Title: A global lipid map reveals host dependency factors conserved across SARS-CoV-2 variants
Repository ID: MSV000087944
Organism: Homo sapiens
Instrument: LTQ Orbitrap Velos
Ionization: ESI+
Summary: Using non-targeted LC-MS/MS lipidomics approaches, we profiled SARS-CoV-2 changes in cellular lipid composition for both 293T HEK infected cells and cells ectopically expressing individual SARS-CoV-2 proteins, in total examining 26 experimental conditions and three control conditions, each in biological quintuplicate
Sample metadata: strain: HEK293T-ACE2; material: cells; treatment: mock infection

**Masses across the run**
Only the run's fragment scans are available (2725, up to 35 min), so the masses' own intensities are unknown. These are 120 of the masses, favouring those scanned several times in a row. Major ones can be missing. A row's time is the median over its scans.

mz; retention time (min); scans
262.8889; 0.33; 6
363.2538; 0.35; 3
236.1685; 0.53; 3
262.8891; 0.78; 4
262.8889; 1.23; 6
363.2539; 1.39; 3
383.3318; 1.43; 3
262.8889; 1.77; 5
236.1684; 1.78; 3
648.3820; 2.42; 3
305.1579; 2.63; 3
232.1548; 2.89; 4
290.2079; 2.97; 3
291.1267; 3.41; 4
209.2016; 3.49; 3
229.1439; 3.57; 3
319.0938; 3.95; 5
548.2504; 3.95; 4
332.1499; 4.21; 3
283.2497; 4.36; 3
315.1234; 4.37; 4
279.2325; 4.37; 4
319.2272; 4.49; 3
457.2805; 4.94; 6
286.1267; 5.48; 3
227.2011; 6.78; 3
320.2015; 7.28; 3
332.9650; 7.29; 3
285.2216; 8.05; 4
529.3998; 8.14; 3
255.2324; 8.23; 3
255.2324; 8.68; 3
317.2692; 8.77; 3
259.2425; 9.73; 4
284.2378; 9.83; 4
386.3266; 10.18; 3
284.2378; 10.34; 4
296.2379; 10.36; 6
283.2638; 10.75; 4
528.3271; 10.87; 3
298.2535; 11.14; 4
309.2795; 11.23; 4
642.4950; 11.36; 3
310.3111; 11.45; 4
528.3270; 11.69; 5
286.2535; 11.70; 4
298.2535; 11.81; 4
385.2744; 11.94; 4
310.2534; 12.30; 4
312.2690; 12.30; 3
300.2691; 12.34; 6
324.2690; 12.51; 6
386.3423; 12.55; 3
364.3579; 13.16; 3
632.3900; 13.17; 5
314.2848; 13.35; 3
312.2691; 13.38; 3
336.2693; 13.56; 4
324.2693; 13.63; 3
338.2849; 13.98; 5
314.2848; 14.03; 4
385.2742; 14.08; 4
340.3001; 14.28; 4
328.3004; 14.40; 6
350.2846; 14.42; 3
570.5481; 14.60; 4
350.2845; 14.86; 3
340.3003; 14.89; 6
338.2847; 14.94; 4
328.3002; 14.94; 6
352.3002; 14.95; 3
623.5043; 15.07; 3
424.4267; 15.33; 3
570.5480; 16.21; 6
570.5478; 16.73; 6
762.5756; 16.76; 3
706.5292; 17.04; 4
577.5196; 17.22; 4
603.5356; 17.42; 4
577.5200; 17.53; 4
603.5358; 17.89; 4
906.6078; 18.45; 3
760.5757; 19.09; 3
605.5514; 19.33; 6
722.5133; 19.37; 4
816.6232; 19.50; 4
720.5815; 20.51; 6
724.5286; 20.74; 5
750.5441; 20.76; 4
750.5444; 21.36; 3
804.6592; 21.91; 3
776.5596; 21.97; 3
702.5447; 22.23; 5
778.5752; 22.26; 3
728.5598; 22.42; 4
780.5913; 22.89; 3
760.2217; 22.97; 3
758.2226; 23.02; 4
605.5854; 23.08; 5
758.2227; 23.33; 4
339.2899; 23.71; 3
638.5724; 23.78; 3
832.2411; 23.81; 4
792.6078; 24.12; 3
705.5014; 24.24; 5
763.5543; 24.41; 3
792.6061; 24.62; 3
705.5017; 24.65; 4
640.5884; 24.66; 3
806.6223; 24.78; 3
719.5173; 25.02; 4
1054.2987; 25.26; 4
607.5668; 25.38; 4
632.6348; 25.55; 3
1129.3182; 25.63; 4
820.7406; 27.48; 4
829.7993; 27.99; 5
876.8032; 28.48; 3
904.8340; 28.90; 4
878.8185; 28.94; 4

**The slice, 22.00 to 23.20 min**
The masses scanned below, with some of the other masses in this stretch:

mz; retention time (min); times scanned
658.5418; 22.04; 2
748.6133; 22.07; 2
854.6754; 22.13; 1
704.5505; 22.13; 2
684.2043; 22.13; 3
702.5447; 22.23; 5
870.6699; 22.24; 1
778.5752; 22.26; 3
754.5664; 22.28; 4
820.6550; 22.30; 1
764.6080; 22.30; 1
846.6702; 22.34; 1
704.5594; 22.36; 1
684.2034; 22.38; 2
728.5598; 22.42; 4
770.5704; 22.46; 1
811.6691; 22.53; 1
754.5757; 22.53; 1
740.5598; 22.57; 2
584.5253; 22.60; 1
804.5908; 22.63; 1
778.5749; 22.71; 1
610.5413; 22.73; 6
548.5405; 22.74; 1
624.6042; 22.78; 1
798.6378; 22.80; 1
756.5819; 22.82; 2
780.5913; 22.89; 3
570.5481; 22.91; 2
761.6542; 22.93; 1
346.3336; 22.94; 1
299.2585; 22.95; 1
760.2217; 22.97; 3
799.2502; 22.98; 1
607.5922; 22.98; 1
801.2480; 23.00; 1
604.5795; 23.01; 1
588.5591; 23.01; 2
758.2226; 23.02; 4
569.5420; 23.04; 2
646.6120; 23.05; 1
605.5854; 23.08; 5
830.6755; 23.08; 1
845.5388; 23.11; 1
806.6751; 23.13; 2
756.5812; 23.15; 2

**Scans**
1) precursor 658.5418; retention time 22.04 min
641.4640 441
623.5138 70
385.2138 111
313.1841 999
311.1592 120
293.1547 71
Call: Tentative composition C41H72NO5+.

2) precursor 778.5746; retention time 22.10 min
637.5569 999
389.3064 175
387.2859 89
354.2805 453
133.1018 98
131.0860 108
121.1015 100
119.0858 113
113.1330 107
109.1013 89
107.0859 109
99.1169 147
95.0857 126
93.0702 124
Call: Ion C45H81NO7P+, likely [M+H]+ of C45H80NO7P; structure open. Confidence 0.99.
Annotated peaks: 93.0702 = C7H9+ | 95.0857 = C7H11+ | 99.1169 = C7H15+ | 107.0859 = C8H11+ | 109.1013 = C8H13+ | 113.1330 = C8H17+ | 119.0858 = C9H11+ | 121.1015 = C9H13+ | 131.0860 = C10H11+ | 133.1018 = C10H13+ | 354.2805 = C24H36NO+ | 389.3064 = C25H41O3+ | 637.5569 = C43H73O3+

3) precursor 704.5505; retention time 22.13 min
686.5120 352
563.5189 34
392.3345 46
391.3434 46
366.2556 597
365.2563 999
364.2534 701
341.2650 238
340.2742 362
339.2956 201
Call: A weak lead: PE O-34:2, C39H76NO7P, [M+H]+. What was isolated is the M+2 isotope of that ion. Confidence 0.69.

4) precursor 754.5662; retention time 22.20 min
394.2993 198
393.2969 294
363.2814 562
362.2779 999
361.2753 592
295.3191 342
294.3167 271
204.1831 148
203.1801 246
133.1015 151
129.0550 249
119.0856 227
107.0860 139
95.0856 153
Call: Low-mass fragments fit 133.1015 C10H13+, 129.0550 C6H9O3+, 119.0856 C9H11+, 107.0860 C8H11+, 95.0856 C7H11+.

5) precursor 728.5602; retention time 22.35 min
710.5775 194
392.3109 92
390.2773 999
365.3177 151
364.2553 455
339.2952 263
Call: Ion C41H79NO7P+, likely [M+H]+ of C41H78NO7P; structure open. A better scan would help confirm this. Confidence 0.75.
Annotated peaks: 365.3177 = C20H46O3P+ | 390.2773 = C20H41NO4P+

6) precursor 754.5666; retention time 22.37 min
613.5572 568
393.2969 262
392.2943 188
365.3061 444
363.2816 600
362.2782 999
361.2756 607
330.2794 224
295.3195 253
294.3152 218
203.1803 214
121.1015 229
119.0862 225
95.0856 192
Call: Low-mass fragments fit 121.1015 C9H13+, 119.0862 C9H11+, 95.0856 C7H11+.

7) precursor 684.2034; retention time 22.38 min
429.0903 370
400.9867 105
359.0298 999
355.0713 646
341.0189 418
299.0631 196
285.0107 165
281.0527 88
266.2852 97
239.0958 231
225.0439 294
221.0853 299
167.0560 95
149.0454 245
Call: Likely siloxane background ion. Confidence 0.95.

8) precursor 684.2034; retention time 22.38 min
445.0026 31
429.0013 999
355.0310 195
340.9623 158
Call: Likely siloxane background ion. A better scan would help confirm this. Confidence 0.93.

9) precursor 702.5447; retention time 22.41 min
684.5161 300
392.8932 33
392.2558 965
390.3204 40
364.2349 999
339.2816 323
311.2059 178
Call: Tentative composition C39H77NO7P+. A better scan would help confirm this.

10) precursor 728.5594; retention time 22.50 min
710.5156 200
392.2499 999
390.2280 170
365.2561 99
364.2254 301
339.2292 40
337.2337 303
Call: A weak lead: PE O-36:3, C41H78NO7P, [M+H]+. A better scan would help confirm this. Confidence 0.67.
Annotated peaks: 364.2254 = C17H35NO5P+

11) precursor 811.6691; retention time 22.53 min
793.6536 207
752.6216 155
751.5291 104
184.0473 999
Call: Tentative composition C47H92N2O6P+. A better scan would help confirm this.

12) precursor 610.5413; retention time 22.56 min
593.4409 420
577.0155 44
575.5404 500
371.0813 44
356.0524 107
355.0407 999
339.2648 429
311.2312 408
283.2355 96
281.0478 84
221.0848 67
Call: Tentative composition C37H72NO5+. A better scan would help confirm this. Much of the strong signal is not assigned to this ion.

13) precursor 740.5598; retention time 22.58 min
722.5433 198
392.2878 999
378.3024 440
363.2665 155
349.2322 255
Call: Composition C42H79NO7P+; not identified further. A better scan would help confirm this.

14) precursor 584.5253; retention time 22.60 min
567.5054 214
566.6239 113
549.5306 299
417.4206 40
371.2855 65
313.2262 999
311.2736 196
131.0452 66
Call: Tentative composition C35H70NO5+. Confidence 0.58.
Annotated peaks: 311.2736 = C23H35+

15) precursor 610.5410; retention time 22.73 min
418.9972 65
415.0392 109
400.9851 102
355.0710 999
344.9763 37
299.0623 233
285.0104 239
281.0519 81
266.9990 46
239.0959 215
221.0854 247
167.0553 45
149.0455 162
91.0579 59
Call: Likely siloxane background ion. Confidence 0.95.

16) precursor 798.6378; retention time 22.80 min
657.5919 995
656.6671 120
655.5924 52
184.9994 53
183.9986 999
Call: Tentative composition C46H89NO7P+. A better scan would help confirm this.

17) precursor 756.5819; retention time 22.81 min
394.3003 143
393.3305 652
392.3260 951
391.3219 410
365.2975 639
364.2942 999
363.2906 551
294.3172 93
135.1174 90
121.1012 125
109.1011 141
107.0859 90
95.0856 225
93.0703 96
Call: Low-mass fragments fit 135.1174 C10H15+, 121.1012 C9H13+, 109.1011 C8H13+, 107.0859 C8H11+, 95.0856 C7H11+, 93.0703 C7H9+.

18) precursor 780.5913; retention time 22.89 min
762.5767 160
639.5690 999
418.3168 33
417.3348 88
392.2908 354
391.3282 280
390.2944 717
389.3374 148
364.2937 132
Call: Composition C45H83NO7P+; not identified further.

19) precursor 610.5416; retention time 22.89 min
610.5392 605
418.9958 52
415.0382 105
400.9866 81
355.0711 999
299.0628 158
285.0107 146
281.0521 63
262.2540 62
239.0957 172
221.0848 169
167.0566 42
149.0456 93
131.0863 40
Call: Likely siloxane background ion. Confidence 0.95.

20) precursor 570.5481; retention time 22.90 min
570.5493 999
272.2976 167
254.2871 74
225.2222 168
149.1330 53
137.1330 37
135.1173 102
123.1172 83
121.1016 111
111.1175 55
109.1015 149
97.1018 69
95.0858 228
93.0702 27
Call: Tentative composition C35H72NO4+. A better scan would help confirm this. Confidence 0.71.
Annotated peaks: 93.0702 = C7H9+ | 95.0858 = C7H11+ | 97.1018 = C7H13+ | 109.1015 = C8H13+ | 111.1175 = C8H15+ | 121.1016 = C9H13+ | 123.1172 = C9H15+ | 135.1173 = C10H15+ | 137.1330 = C10H17+ | 149.1330 = C11H17+ | 225.2222 = C15H29O+ | 570.5493 = C35H72NO4+ precursor

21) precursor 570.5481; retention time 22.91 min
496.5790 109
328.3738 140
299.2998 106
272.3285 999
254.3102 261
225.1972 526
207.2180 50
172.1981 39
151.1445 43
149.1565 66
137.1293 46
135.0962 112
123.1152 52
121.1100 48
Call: Tentative composition C35H72NO4+. A better scan would help confirm this. Much of the strong signal is not assigned to this ion.

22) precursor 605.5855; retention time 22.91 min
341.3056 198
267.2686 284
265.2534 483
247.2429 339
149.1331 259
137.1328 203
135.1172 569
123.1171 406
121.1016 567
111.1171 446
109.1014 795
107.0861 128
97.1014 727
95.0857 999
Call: Likely inorganic or metal-containing ion. A better scan would help confirm this. Confidence 0.78.

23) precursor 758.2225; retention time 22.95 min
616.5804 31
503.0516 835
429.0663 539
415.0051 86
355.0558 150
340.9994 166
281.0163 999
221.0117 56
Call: Likely siloxane background ion. A better scan would help confirm this. Confidence 0.93.

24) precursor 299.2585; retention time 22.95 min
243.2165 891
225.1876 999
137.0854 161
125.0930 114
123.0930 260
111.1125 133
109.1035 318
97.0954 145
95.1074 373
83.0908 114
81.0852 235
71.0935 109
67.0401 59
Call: Tentative composition C18H35O3+. A better scan would help confirm this. Much of the strong signal is not assigned to this ion.

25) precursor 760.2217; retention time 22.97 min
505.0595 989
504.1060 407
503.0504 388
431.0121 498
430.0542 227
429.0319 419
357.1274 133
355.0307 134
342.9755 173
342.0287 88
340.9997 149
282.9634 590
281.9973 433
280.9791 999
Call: Likely siloxane background ion. A better scan would help confirm this. Confidence 0.93.

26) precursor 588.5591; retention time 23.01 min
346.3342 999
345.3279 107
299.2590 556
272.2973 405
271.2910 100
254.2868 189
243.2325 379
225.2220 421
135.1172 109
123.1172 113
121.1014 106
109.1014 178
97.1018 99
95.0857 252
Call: Low-mass fragments fit 135.1172 C10H15+, 123.1172 C9H15+, 121.1014 C9H13+, 109.1014 C8H13+, 97.1018 C7H13+, 95.0857 C7H11+.

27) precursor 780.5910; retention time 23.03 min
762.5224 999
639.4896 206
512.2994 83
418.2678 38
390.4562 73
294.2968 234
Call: Tentative composition C45H83NO7P+. Much of the strong signal is not assigned to this ion.

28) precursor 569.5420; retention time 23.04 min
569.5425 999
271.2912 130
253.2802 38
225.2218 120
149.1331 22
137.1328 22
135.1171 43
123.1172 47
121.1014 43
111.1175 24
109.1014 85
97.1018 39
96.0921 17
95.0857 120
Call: Low-mass fragments fit 149.1331 C11H17+, 137.1328 C10H17+, 135.1171 C10H15+, 123.1172 C9H15+, 121.1014 C9H13+, 111.1175 C8H15+, 109.1014 C8H13+, 97.1018 C7H13+, 95.0857 C7H11+.

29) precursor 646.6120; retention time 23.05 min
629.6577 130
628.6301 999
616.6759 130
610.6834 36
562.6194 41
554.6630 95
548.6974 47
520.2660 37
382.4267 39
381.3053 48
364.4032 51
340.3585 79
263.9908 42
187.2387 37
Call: Tentative composition C42H80NO3+. A better scan would help confirm this. Much of the strong signal is not assigned to this ion.

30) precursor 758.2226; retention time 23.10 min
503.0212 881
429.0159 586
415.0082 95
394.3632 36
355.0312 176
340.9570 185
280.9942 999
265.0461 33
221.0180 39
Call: Likely siloxane background ion. A better scan would help confirm this. Confidence 0.93.

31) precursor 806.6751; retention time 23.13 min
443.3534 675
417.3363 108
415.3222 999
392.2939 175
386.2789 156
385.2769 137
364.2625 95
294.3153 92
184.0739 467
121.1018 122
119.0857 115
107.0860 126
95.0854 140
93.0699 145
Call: Low-mass fragments fit 121.1018 C9H13+, 119.0857 C9H11+, 107.0860 C8H11+, 95.0854 C7H11+, 93.0699 C7H9+.

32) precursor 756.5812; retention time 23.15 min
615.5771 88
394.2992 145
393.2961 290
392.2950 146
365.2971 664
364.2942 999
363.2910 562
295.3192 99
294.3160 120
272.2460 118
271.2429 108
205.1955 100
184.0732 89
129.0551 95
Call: Low-mass fragments fit 129.0551 C6H9O3+.

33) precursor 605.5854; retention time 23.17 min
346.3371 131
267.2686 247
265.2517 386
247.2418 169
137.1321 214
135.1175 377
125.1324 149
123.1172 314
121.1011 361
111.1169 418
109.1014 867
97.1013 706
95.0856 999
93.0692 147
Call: Low-mass fragments fit 135.1175 C10H15+, 125.1324 C9H17+, 123.1172 C9H15+, 121.1011 C9H13+, 111.1169 C8H15+, 109.1014 C8H13+, 97.1013 C7H13+, 95.0856 C7H11+. Tentative formulas, best first: C40H77O3+ 0.20.

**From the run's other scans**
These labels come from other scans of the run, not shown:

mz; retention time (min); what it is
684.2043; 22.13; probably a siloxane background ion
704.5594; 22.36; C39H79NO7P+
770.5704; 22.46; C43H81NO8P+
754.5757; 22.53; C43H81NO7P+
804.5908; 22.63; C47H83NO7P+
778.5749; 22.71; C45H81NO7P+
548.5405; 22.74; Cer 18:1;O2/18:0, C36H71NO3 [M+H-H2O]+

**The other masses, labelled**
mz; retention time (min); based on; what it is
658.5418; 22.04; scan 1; tentatively C41H72NO5+
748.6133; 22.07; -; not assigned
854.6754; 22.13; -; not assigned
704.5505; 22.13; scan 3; perhaps an isotope peak of C39H77NO7P+
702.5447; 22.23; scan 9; tentatively C39H77NO7P+
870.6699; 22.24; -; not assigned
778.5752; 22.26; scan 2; probably C45H80NO7P [M+H]+
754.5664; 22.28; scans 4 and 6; not assigned
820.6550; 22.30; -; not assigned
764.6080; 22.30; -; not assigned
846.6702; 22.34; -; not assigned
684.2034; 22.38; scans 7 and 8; probably a siloxane background ion
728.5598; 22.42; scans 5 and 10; tentatively PE O-36:3, C41H78NO7P [M+H]+
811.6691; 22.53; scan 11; tentatively C47H92N2O6P+
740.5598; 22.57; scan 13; probably C42H79NO7P+
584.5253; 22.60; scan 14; tentatively C35H70NO5+
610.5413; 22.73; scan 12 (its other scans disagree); tentatively C37H72NO5+ (the spectrum may be mixed)
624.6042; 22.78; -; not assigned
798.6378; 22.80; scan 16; tentatively C46H89NO7P+
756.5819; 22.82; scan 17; not assigned
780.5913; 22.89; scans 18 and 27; probably C45H83NO7P+
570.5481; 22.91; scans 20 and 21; tentatively C35H72NO4+
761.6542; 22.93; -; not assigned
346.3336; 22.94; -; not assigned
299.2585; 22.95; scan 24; tentatively C18H35O3+ (the spectrum may be mixed)
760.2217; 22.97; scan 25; probably a siloxane background ion
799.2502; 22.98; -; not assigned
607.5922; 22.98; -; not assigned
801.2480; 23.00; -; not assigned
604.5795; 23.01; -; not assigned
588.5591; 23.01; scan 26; not assigned
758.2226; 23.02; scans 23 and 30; probably a siloxane background ion
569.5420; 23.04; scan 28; not assigned
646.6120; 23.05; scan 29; tentatively C42H80NO3+ (the spectrum may be mixed)
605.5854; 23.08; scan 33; not assigned
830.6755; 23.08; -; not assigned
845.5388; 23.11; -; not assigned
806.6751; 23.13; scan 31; not assigned
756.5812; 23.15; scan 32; not assigned